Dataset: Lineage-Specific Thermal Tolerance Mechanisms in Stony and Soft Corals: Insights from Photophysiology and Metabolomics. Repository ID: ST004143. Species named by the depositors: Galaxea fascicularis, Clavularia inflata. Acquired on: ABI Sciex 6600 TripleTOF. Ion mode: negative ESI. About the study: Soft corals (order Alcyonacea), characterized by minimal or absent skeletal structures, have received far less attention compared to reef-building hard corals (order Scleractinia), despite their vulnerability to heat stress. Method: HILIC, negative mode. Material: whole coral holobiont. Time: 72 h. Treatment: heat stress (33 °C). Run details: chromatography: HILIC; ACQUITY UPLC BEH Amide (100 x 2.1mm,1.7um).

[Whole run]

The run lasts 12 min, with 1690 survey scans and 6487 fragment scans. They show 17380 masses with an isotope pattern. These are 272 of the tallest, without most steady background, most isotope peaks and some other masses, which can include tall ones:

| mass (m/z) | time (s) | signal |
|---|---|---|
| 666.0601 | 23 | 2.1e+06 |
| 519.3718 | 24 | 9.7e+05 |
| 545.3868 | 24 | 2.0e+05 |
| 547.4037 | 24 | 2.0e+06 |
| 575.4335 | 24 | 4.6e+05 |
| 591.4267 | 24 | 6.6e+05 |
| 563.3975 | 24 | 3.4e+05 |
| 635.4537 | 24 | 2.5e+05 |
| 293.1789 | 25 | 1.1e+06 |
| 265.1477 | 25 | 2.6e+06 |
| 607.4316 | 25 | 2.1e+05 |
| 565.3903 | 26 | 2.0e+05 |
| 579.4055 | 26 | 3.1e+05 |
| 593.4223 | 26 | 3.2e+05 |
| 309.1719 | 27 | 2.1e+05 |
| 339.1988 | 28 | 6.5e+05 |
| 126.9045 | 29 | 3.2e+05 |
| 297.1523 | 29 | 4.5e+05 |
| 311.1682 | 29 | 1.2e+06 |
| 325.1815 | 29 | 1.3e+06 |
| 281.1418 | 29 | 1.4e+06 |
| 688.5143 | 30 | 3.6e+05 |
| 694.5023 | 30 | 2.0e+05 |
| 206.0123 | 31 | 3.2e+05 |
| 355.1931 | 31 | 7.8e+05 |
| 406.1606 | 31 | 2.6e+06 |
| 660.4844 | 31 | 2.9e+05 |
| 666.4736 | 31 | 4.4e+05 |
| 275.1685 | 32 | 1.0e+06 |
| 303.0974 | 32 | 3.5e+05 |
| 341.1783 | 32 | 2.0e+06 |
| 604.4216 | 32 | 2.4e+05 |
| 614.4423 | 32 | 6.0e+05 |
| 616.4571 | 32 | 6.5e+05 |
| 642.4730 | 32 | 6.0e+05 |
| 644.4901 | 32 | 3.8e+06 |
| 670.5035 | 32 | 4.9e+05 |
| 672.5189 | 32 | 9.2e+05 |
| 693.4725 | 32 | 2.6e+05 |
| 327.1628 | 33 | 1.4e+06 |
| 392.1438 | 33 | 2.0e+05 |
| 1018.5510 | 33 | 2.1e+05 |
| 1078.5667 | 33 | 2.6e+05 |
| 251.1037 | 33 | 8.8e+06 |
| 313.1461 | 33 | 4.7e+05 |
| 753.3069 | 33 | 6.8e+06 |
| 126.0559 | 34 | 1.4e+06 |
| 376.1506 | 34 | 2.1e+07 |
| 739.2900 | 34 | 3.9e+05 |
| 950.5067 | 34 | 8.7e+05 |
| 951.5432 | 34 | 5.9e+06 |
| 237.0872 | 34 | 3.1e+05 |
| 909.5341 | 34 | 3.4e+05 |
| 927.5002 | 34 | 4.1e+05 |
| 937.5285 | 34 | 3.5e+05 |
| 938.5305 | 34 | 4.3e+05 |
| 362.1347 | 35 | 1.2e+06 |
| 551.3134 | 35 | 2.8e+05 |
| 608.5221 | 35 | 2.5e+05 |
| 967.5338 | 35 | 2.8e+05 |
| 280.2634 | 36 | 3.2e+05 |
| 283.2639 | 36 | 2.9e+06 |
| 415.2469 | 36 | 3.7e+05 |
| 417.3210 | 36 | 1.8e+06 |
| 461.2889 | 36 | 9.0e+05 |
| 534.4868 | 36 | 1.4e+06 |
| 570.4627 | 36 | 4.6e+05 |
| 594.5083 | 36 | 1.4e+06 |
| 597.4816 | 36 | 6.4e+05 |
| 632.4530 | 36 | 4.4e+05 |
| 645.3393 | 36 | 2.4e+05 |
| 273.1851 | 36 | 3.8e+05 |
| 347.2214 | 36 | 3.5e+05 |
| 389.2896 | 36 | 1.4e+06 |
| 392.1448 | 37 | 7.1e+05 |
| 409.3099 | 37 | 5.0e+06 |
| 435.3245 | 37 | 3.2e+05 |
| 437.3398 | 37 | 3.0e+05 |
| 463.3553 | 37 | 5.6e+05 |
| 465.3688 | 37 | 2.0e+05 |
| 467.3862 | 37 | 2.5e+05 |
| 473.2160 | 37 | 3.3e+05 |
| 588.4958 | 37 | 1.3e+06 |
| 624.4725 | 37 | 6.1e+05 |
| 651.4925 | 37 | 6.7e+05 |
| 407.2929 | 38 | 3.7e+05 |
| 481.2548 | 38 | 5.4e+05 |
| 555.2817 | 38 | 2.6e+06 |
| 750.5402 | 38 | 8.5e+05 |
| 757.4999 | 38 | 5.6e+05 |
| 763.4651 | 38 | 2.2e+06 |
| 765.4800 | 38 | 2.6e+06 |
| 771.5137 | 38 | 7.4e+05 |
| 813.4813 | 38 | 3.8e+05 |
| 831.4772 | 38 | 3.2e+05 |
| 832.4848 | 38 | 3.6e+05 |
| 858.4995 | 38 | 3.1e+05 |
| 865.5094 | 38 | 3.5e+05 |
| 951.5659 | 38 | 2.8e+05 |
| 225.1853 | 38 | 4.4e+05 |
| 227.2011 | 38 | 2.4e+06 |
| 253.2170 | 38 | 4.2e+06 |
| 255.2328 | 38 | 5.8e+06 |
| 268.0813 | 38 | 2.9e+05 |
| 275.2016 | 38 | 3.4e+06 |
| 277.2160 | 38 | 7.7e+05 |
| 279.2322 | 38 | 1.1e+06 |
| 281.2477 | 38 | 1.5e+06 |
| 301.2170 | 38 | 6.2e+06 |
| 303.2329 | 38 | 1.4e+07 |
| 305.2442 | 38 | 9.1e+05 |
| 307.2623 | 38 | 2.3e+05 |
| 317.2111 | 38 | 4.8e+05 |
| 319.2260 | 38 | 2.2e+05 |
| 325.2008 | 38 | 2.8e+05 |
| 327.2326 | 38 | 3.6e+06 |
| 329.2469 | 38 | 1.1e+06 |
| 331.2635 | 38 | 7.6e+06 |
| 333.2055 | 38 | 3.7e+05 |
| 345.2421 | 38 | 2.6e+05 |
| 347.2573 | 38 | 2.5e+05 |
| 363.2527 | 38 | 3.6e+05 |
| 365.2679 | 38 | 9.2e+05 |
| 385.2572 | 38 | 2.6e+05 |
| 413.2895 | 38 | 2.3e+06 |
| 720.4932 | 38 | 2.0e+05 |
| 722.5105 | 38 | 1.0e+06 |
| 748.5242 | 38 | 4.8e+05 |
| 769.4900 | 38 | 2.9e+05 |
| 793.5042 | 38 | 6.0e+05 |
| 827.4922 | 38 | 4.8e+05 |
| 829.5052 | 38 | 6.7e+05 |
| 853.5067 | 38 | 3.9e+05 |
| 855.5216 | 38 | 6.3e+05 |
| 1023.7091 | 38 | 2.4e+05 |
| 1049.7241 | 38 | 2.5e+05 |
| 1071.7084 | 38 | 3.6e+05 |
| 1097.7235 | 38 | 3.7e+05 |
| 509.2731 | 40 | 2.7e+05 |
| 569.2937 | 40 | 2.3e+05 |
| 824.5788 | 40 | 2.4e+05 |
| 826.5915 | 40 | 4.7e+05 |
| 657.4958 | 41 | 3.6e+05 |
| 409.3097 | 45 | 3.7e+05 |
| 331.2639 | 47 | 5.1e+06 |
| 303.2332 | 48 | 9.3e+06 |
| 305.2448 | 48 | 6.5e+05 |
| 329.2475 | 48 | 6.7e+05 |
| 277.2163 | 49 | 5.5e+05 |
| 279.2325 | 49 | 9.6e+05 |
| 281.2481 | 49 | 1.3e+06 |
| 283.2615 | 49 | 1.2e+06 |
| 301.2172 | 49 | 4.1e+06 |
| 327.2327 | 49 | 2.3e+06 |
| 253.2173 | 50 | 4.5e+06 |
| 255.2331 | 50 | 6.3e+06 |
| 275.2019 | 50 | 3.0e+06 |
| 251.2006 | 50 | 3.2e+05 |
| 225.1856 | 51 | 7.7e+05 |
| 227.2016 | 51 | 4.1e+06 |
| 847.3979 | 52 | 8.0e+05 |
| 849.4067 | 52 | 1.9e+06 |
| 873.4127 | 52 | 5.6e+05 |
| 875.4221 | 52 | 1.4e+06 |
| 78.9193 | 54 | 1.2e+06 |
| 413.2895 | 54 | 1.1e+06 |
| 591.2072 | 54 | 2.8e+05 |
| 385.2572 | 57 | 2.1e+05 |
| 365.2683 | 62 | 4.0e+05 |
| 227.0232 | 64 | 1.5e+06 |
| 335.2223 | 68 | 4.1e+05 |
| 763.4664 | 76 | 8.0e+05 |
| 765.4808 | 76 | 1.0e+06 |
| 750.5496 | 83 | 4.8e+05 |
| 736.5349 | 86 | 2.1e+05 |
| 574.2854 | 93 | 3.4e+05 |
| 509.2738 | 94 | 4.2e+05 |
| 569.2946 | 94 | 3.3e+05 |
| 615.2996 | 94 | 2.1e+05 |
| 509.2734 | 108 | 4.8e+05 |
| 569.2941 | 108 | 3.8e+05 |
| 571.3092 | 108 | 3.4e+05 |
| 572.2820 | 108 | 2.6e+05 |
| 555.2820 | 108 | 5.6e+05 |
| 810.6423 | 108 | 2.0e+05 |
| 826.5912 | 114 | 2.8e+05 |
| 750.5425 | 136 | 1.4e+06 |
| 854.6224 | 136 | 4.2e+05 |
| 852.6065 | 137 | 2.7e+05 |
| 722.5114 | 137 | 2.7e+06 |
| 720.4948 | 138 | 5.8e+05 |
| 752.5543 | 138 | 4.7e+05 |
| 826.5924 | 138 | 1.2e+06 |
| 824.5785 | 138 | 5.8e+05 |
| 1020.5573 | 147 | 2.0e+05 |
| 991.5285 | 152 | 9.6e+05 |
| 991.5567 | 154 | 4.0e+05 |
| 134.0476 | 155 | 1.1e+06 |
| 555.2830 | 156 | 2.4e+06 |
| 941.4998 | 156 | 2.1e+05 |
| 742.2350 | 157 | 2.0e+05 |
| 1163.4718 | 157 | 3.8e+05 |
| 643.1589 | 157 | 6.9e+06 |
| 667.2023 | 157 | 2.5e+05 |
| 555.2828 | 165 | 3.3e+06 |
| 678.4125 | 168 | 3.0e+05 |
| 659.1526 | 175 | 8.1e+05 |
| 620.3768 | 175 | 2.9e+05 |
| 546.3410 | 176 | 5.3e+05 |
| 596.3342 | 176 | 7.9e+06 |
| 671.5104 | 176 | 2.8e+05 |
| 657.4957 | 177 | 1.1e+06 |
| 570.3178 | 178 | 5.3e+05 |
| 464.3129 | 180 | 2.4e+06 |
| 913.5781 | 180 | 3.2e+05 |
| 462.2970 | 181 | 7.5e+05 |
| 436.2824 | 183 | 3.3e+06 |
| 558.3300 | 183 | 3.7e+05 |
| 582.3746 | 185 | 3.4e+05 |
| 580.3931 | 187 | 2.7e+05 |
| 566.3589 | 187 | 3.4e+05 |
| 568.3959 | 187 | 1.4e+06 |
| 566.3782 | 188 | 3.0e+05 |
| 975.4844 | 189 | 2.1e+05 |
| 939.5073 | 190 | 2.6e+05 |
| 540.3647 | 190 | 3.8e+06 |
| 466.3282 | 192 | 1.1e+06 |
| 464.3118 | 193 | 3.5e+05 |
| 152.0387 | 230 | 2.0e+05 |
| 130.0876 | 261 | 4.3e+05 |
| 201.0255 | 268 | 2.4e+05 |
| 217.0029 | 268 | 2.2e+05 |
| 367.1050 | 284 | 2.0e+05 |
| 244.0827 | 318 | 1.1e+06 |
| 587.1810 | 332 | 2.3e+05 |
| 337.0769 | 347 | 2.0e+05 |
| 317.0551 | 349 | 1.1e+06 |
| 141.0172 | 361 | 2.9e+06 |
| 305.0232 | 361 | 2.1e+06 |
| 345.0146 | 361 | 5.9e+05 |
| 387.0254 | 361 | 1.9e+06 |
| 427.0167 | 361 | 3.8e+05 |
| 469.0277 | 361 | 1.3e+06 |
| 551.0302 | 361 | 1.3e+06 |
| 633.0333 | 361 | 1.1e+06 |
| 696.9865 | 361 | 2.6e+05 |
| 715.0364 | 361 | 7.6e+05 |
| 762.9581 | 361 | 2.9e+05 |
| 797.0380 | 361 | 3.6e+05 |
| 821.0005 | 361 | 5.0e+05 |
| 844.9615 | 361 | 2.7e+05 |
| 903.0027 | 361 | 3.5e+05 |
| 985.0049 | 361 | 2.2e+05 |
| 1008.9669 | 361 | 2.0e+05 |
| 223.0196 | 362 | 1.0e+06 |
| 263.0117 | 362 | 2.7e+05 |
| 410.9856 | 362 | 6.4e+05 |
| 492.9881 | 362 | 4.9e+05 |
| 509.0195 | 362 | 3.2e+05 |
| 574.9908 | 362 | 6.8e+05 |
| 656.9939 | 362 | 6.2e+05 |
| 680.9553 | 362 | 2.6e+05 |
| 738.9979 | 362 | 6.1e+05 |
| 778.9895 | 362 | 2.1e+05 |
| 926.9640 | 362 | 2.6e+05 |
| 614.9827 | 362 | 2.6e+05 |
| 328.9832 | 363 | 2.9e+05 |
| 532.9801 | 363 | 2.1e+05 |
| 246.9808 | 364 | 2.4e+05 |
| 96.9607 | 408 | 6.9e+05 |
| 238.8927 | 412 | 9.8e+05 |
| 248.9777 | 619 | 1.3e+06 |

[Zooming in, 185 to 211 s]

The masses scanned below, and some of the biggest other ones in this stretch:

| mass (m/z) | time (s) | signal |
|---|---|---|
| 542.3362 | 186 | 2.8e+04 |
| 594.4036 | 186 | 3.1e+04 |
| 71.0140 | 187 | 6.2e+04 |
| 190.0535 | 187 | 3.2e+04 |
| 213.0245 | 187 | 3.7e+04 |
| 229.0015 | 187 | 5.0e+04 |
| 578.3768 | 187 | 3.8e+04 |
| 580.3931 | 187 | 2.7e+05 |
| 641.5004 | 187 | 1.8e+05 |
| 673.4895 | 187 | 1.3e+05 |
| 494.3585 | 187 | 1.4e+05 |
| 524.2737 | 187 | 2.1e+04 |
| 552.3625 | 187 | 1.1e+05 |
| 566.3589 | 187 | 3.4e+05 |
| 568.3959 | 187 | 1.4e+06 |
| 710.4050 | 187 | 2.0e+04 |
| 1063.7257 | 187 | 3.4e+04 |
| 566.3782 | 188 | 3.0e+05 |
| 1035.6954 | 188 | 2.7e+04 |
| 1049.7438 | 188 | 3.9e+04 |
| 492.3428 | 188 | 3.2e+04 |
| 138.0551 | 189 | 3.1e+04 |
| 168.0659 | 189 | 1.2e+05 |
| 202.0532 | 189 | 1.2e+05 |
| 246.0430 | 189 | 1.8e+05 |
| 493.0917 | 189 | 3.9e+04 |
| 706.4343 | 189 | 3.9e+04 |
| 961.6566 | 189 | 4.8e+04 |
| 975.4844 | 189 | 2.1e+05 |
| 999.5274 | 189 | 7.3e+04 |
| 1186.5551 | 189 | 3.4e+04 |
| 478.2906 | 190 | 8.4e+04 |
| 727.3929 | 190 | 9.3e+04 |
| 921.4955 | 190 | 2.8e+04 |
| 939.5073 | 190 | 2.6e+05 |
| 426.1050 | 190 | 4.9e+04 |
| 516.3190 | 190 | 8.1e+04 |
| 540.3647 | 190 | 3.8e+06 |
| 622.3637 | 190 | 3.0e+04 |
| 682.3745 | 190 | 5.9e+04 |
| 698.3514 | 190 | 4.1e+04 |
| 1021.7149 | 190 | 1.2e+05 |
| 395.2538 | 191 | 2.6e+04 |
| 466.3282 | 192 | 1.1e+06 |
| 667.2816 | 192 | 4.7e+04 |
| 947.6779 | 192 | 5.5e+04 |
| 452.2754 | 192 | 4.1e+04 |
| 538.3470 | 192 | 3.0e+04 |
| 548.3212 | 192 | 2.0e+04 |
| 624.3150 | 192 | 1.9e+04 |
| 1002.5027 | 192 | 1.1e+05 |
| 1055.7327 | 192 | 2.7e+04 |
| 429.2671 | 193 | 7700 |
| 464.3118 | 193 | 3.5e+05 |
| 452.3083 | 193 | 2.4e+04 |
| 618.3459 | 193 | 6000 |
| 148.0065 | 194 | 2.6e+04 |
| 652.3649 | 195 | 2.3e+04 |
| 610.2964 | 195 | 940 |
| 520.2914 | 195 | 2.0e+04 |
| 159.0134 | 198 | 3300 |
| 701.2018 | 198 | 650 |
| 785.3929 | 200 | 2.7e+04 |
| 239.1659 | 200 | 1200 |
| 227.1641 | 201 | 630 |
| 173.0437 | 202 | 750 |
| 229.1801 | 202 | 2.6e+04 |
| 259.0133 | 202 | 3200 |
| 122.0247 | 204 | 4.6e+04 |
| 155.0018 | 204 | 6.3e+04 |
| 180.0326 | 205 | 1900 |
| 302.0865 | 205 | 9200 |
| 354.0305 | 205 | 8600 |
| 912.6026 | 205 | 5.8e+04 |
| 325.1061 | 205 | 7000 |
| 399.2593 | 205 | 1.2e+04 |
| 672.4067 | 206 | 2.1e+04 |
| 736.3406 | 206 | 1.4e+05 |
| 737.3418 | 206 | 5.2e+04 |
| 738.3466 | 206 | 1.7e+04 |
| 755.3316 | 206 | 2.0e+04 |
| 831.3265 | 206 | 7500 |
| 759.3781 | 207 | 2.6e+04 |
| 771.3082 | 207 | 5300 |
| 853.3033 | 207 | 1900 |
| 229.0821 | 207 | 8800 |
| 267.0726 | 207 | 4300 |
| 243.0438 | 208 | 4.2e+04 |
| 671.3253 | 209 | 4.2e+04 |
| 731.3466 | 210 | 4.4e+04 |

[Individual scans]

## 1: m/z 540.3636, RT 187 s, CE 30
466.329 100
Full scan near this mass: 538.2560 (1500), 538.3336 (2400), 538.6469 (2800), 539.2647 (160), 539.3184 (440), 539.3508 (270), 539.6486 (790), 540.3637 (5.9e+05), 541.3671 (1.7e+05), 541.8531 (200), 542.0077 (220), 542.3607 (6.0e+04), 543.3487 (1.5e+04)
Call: Best ion formula, uncertain: C26H55NO8P-. Estimated probability 0.79. Likely class: Glycerophospholipids.
Fragment ions: 466.329: C23H49NO6P- (loss of C3H6O2)

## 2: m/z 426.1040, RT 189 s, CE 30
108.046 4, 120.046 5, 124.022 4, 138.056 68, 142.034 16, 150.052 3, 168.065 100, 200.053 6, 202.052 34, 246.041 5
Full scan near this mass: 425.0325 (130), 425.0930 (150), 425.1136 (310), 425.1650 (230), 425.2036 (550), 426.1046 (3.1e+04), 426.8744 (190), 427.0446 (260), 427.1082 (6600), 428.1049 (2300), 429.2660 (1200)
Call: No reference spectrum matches. Candidate ion formulas, none certain: C15H24NO11S-, score 0.59. If right, neutral C15H25NO11S, [M-H]-. Assuming C15H24NO11S-: assigned product ions: 246.041 C12H8NO5-, 200.053 C12H10NS-, 168.065 C8H10NO3-, 138.056 C7H8NO2-, 120.046 C7H6NO-.

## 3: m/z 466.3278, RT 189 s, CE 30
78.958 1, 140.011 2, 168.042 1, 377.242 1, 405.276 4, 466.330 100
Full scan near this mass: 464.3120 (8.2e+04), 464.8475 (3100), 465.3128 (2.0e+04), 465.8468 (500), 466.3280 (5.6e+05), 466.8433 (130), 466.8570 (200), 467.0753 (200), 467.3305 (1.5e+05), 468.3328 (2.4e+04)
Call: Appears at about the same time as scan 1, which has this ion among its fragments, so it may be a piece formed before the scan. Without that clue: Tentatively the lipid LPE O-18:0 (C23H50NO6P, [M-H]-). Estimated probability 0.58.
Fragment ions: 78.958: O3P- | 140.011: C2H7NO4P- | 168.042: C4H11NO4P- | 377.242: C19H38O5P- (loss of C4H11NO) | 405.276: C21H42O5P- (loss of C2H7NO) | 466.330: C23H49NO6P- (precursor)

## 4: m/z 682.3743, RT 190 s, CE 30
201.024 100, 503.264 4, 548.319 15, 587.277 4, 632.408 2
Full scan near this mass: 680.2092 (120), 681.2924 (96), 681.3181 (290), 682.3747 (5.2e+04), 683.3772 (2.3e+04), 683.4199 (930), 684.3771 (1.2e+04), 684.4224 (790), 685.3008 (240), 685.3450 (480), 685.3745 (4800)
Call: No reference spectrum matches. Candidate ion formulas, none certain: C42H52NO7-, score 0.21.

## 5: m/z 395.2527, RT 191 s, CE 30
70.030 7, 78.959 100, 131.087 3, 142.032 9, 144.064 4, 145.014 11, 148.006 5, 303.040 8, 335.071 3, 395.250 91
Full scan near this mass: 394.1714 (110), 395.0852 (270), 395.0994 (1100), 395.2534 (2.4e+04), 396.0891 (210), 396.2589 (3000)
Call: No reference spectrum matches. Candidate ion formulas, none certain: C19H40O6P-, score 0.32. By mass alone: 70.030 C3H4NO-.

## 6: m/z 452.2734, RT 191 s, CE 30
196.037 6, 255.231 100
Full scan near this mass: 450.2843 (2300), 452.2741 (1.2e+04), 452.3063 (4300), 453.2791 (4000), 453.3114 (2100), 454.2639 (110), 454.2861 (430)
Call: Likely the lipid LPE 16:0 (C21H44NO7P, [M-H]-). Estimated probability 0.77.
Fragment ions: 196.037: C5H11NO5P- | 255.231: C16H31O2- (loss of C5H12NO5P)

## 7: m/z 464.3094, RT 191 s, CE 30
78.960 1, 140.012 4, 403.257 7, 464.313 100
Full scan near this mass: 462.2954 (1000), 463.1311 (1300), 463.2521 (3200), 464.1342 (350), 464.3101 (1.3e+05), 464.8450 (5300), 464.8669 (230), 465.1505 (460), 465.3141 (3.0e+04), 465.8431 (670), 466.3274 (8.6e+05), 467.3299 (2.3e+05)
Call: Likely the lipid LPE O-18:1 (C23H48NO6P, [M-H]-). Estimated probability 0.82.
Fragment ions: 78.960: O3P- | 140.012: C2H7NO4P- | 403.257: C21H40O5P- (loss of C2H7NO) | 464.313: C23H47NO6P- (precursor)

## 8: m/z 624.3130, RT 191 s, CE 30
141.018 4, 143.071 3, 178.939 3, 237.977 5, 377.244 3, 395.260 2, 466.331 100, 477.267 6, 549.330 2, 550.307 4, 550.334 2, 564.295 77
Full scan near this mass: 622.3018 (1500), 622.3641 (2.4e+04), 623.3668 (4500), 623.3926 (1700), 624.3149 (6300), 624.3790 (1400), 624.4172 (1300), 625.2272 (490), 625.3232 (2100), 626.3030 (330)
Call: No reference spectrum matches. Candidate ion formulas, none certain: C28H51NO12P-, score 0.31. Neutral losses: C2H4O2 to 564.295.

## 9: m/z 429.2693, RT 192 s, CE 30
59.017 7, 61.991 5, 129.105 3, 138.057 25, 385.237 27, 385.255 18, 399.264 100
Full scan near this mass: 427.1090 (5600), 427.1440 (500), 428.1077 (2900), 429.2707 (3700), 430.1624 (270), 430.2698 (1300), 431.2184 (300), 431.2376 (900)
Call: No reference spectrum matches. Candidate ion formulas, none certain: C20H37N4O6-, score 0.09; C18H42N2O7P-, score 0.09.

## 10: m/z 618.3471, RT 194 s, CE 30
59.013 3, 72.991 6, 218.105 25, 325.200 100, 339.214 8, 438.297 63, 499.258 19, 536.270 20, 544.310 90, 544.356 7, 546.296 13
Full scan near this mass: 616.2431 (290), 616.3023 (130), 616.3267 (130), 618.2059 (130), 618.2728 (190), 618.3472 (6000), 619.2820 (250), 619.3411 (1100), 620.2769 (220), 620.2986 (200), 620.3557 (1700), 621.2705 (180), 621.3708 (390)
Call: Best ion formula, uncertain: C28H58ClNO9P-. This ion alone may not settle the call. Estimated probability 0.60.
Fragment ions: 72.991: C2HO3- | 218.105: C9H16NO5- | 325.200: C18H29O5- | 499.258: C23H45ClO7P- (loss of C5H13NO2) | 536.270: C22H48ClNO9P- (loss of C6H10) | 544.356: C26H56ClNO6P- (loss of C2H2O3) | 546.296: C24H50ClNO8P- (loss of C4H8O)

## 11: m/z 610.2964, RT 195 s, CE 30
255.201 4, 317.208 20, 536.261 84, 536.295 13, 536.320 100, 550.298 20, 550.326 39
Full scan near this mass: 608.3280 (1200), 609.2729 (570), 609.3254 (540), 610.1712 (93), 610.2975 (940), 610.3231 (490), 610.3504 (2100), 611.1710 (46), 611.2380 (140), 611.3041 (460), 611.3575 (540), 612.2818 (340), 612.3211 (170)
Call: Best ion formula, uncertain: C25H48F3NO10P-. This ion alone may not settle the call. The spectrum may be mixed.

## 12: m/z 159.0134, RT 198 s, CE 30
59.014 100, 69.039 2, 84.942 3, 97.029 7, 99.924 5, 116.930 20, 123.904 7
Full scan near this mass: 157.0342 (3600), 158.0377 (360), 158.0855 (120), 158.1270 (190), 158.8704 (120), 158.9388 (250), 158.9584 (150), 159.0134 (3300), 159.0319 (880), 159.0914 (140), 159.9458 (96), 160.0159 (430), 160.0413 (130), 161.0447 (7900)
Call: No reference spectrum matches. Candidate ion formulas, none certain: C6H7O3S-, score 0.34. By mass alone: 59.014 C2H3O2-.

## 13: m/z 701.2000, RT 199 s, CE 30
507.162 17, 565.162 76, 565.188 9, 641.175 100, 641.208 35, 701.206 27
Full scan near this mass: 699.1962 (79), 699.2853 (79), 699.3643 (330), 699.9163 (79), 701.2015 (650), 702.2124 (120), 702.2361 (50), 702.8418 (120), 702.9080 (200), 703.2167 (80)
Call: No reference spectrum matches. Candidate ion formulas, none certain: C41H33O11-, score 0.25. Neutral losses: C2H4O2 to 641.175.

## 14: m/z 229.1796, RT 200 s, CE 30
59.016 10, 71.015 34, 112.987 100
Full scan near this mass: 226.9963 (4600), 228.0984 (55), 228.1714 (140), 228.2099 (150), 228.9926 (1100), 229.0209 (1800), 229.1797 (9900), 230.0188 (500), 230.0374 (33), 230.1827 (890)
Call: The ion is C13H25O3-. This scan alone may not settle the call. Much of the strong signal is not assigned to this ion.

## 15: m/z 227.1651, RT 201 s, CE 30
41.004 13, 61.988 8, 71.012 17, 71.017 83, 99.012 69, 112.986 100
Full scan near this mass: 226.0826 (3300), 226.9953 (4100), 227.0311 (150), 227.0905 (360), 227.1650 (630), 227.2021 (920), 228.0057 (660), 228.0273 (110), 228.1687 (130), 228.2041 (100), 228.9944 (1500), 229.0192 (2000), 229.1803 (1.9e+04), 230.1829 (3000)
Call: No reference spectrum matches. No confident formula. By mass alone: 71.012 C3H3O2-, 41.004 C2HO-. The spectrum may be mixed.

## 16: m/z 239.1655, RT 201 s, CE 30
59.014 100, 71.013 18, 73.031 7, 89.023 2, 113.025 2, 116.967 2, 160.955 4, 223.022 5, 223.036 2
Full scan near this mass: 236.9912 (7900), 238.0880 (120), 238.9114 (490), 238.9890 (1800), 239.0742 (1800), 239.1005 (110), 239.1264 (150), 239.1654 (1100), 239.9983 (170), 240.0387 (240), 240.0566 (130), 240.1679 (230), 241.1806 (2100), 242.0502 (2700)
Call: Best ion formula, uncertain: C14H23O3-. Estimated probability 0.61. The spectrum may be mixed.
Fragment ions: 59.014: C2H3O2- (loss of C12H20O) | 71.013: C3H3O2- (loss of C11H20O)

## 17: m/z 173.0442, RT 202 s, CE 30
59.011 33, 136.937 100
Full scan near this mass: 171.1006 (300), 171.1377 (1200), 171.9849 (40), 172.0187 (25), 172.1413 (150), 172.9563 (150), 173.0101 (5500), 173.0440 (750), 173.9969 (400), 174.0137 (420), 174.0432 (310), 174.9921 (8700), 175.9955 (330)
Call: Best ion formula, uncertain: C7H9O5-. This scan alone may not settle the call. Much of the strong signal is not assigned to this ion. The spectrum may be mixed.

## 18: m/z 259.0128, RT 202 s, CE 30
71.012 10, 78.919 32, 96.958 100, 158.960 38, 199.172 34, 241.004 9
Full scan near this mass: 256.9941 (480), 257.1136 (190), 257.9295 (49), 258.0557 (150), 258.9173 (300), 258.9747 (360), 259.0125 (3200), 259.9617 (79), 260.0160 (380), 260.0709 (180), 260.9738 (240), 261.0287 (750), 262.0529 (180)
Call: Likely inorganic or metal-containing ion. Estimated probability 0.80.

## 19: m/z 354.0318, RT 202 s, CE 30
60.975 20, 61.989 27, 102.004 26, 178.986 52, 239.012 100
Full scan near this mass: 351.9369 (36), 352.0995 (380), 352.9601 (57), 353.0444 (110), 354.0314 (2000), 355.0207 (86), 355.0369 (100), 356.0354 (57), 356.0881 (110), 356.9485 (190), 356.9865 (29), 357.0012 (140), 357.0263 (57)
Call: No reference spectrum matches. Candidate ion formulas, none certain: C14H13ClN3O4S-, score 0.15.

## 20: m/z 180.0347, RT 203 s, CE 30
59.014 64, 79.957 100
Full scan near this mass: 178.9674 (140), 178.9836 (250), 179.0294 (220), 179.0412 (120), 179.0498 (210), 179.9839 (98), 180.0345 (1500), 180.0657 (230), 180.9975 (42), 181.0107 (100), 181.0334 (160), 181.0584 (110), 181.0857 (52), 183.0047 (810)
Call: Likely formula C5H11NO4S ([M-H]-, ion C5H10NO4S-). This scan alone may not settle the call. Estimated probability 0.84.
Chance of each structure for C5H11NO4S [M-H]-: Acamprosate, CC(=O)NCCCS(=O)(=O)O, p=0.40 | 2-(propanoylamino)ethanesulfonic acid, CCC(=O)NCCS(=O)(=O)O, p=0.09 | not listed, p=0.51
Fragment ions: 59.014: C2H3O2- (loss of C3H7NO2S)

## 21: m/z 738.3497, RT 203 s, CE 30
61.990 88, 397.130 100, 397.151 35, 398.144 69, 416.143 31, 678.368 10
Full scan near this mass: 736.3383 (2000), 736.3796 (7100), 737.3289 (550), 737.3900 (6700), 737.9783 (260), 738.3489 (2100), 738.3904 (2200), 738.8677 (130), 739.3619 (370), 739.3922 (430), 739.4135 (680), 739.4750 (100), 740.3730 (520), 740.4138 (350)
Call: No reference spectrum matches. Candidate ion formulas, none certain: C33H56NO17-, score 0.50; C40H52NO12-, score 0.32. The spectrum may be mixed.

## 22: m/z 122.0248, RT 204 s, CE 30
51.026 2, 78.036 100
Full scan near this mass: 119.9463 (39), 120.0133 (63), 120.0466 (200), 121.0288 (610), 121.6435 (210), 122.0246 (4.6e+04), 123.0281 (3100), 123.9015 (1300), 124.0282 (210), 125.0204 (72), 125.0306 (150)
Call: Tentatively nicotinic acid, O=C(O)c1cccnc1 (C6H5NO2, [M-H]-). Estimated probability 0.52.
Chance of each structure for C6H5NO2 [M-H]-: nicotinic acid, O=C(O)c1cccnc1, p=0.52 | Isonicotinic acid, O=C(O)c1ccncc1, p=0.16 | 5-cyanopent-2-ynoic acid, N#CCCC#CC(=O)O, p=0.05 | not listed, p=0.27
Fragment ions: 78.036: C5H4N- (loss of CO2)

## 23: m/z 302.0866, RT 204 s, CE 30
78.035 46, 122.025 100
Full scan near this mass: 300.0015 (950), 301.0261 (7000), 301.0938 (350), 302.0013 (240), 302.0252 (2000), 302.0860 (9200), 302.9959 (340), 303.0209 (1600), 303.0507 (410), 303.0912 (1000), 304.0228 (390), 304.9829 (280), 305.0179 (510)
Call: Best ion formula, uncertain: C12H16NO8-. Estimated probability 0.65.
Chance of each structure for C12H17NO8 [M-H]-: O=C(OC(O)C(O)C(O)C(O)C(O)CO)c1cccnc1, p=0.43 | not listed, p=0.57
Fragment ions: 78.035: C5H4N- | 122.025: C6H4NO2- (loss of C6H12O6)

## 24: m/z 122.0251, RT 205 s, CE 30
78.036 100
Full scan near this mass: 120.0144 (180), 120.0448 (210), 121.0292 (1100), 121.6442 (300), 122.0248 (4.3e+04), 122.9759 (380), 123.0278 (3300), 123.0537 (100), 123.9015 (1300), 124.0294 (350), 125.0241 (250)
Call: Tentatively nicotinic acid, O=C(O)c1cccnc1 (C6H5NO2, [M-H]-). Estimated probability 0.52.
Chance of each structure for C6H5NO2 [M-H]-: nicotinic acid, O=C(O)c1cccnc1, p=0.52 | Isonicotinic acid, O=C(O)c1ccncc1, p=0.16 | 5-cyanopent-2-ynoic acid, N#CCCC#CC(=O)O, p=0.05 | not listed, p=0.27
Fragment ions: 78.036: C5H4N- (loss of CO2)

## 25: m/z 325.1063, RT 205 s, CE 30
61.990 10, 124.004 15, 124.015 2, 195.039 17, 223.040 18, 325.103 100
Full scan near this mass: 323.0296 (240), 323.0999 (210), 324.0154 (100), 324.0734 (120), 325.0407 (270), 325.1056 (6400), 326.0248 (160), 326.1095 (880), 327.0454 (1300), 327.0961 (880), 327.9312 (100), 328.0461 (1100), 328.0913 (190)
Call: The ion is C11H21N2O7S-. Estimated probability 0.97. Likely class: Carboxylic acids and derivatives. This scan alone may not settle the call.
Fragment ions: 223.040: C6H11N2O5S- (loss of C5H10O2)

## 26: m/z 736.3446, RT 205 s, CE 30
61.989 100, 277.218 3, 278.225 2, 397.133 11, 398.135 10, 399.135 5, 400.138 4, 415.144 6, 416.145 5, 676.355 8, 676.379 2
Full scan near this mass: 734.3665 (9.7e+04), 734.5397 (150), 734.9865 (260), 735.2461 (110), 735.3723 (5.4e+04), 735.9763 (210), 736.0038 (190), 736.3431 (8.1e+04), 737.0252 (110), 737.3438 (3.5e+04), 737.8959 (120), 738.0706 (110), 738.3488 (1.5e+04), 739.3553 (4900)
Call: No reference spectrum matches. Candidate ion formulas, none certain: C30H59NO17P-, score 0.35.

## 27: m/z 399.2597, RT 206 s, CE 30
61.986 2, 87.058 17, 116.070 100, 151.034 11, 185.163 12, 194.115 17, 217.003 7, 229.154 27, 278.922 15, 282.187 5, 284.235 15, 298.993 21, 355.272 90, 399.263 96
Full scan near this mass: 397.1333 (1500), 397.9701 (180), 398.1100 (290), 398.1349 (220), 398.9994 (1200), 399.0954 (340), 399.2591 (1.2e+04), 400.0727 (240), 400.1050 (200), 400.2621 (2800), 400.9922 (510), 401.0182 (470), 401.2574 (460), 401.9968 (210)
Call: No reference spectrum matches. Candidate ion formulas, none certain: C19H35N4O5-, score 0.14. Neutral losses: CO2 to 355.272. By mass alone: 116.070 C5H10NO2-, 87.058 C3H7N2O-.

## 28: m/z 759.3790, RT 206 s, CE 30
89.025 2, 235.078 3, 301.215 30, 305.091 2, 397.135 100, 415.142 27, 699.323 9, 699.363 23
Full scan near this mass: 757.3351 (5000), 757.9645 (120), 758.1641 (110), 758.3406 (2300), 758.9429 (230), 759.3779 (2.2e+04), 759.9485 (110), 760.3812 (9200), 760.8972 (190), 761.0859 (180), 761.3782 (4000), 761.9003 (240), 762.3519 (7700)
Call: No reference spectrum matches. Candidate ion formulas, none certain: C37H59O16-, score 0.71. If right, neutral C37H60O16, [M-H]-. Assuming C37H59O16-: fragments: 699.363 C35H55O14-, 699.323 C34H51O15-, 397.135 C15H25O12-, 301.215 C20H29O2-. Neutral losses: C2H4O2 to 699.363.

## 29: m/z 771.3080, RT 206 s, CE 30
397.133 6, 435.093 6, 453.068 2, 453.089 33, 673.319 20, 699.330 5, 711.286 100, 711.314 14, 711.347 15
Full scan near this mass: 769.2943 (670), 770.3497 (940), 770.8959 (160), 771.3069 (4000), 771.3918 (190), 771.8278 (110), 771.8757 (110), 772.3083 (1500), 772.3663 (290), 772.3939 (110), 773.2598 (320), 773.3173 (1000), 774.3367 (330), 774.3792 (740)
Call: Best ion formula, uncertain: C36H51O18-. This ion alone may not settle the call. Estimated probability 0.65.
Fragment ions: 435.093: C20H19O11- | 453.089: C16H21O15- | 699.330: C34H51O15- (loss of C2O3) | 711.286: C34H47O16- (loss of C2H4O2)

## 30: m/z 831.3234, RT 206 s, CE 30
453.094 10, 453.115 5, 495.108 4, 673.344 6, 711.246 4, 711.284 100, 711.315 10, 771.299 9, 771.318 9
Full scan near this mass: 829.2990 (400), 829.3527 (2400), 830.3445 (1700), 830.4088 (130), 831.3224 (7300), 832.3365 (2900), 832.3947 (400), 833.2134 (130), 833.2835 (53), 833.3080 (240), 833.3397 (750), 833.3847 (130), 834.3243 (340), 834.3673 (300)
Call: Best ion formula, uncertain: C38H55O20-. This scan alone may not settle the call. Estimated probability 0.81.
Fragment ions: 711.246: C33H43O17- (loss of C5H12O3) | 711.284: C34H47O16- (loss of C4H8O4) | 771.299: C36H51O18- (loss of C2H4O2)

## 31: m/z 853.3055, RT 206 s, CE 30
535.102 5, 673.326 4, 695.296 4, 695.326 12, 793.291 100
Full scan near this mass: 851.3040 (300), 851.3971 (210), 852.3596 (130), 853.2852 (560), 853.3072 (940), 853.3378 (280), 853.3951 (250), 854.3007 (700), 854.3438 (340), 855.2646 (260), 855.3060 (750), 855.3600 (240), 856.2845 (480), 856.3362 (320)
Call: Elutes with scan 30, and the two masses fit one molecule, C36H52O18, as [M+CH3COO]- there and [M-H+CH3COONa]- here. That would make the ion C38H54NaO20-.

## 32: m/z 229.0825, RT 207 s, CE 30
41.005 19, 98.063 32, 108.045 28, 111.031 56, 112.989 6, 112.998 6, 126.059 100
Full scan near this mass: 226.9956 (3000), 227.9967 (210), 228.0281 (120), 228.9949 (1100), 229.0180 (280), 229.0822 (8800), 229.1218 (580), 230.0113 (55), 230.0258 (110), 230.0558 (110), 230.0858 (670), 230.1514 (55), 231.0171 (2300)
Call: Best ion formula, uncertain: C9H13N2O5-. This scan alone may not settle the call. Much of the strong signal is not assigned to this ion.

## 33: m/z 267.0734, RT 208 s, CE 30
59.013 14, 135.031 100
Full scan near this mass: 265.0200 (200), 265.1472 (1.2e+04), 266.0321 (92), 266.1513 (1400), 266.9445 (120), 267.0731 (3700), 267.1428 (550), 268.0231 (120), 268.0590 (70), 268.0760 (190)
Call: The ion is C10H11N4O5-. This scan alone may not settle the call. Estimated probability 0.97.
Fragment ions: 59.013: C2H3O2- | 135.031: C5H3N4O- (loss of C5H8O4)

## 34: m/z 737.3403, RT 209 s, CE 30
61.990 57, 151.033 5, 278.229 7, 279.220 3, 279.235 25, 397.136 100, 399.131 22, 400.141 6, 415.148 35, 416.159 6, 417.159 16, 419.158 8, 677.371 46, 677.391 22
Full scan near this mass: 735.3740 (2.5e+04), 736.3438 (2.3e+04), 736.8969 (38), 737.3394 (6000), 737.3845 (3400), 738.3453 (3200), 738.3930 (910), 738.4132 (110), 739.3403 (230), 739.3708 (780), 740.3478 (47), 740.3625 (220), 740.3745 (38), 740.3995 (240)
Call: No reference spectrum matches. Candidate ion formulas, none certain: C36H54N2O12P-, score 0.11.

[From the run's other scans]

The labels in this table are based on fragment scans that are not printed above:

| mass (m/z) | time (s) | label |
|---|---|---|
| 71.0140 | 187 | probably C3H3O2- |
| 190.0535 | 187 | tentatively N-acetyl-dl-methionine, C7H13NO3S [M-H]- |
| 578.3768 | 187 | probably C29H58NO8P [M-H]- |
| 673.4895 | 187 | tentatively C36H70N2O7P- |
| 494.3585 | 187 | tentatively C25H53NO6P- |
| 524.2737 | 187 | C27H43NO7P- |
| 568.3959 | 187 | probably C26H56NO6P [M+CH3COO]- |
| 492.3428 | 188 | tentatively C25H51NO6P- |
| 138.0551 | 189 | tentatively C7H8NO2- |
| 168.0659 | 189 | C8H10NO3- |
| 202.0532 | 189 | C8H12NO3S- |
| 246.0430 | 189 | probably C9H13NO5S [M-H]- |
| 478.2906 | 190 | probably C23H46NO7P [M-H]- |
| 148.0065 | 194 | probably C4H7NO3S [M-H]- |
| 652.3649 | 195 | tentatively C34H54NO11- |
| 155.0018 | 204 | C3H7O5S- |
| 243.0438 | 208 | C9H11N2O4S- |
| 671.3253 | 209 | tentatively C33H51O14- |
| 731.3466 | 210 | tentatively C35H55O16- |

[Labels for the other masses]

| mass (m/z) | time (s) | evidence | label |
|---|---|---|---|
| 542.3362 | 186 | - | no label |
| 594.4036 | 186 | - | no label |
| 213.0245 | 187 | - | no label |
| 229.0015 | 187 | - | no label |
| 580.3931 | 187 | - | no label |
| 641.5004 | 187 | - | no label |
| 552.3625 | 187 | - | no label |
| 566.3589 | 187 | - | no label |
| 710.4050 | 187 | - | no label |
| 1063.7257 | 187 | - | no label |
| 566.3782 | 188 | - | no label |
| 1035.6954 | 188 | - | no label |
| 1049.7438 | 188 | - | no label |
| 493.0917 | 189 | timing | probably [2M-H]- of the molecule that gives 246.0430 (C9H13NO5S) |
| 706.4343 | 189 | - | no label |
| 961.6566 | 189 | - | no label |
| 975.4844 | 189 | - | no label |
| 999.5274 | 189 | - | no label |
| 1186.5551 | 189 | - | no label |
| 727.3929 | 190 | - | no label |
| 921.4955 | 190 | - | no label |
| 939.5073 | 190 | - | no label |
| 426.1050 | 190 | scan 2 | no label |
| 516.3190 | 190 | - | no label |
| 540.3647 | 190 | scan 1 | tentatively C26H55NO8P- |
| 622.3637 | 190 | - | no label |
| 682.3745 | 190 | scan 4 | no label |
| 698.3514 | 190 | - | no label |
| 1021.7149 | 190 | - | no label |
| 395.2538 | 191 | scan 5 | no label |
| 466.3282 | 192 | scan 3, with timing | tentatively LPE O-18:0, C23H50NO6P [M-H]-, though it may just be an in-source fragment of the molecule that gives 540.3647 (tentatively C26H55NO8P-) |
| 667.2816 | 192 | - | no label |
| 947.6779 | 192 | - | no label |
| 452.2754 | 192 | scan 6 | likely LPE 16:0, C21H44NO7P [M-H]- |
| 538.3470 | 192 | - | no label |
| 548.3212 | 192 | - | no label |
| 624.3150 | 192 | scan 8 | no label |
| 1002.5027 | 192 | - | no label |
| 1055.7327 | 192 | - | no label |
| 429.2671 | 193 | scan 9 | no label |
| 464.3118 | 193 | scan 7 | likely LPE O-18:1, C23H48NO6P [M-H]- |
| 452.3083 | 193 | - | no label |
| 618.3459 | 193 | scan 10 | tentatively C28H58ClNO9P- |
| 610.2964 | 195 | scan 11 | tentatively C25H48F3NO10P- (the spectrum may be mixed) |
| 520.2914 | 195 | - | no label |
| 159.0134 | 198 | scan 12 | no label |
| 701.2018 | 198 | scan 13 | no label |
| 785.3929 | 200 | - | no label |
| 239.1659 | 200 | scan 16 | tentatively C14H23O3- (the spectrum may be mixed) |
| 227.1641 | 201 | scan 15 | no label |
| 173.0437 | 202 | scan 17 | tentatively C7H9O5- (the spectrum may be mixed) |
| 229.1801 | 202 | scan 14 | probably C13H25O3- (the spectrum may be mixed) |
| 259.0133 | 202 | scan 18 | probably an inorganic or metal-containing ion |
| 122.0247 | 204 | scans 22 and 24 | tentatively nicotinic acid, C6H5NO2 [M-H]- |
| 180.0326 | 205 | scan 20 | probably C5H11NO4S [M-H]- |
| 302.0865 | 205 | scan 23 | tentatively C12H16NO8- |
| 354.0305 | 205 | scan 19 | no label |
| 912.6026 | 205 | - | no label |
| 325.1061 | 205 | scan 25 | probably C11H21N2O7S- |
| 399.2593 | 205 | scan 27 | no label |
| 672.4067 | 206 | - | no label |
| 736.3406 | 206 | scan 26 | no label |
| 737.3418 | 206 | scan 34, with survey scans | probably an isotope peak of 736.3406 |
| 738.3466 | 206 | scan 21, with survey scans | probably an isotope peak of 736.3406 |
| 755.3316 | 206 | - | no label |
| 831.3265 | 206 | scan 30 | tentatively C38H55O20-, which with 771.3082 and 853.3033 fits [M+CH3COO]- of C36H52O18 |
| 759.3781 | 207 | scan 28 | no label |
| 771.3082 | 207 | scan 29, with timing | probably [M-H]- of the molecule that gives 831.3265 (tentatively C36H52O18) |
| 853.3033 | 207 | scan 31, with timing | probably [M-H+CH3COONa]- of the molecule that gives 831.3265 (tentatively C36H52O18) |
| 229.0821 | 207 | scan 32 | tentatively C9H13N2O5- (the spectrum may be mixed) |
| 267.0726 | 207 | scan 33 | probably C10H11N4O5- |

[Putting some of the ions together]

- At 189 s, 2 masses probably come from one molecule, C9H13NO5S: 246.0430 [M-H]- and 493.0917 [2M-H]-.
- At 206 s, 3 masses probably come from one molecule, C36H52O18: 831.3265 [M+CH3COO]-, 771.3082 [M-H]- and 853.3033 [M-H+CH3COONa]-.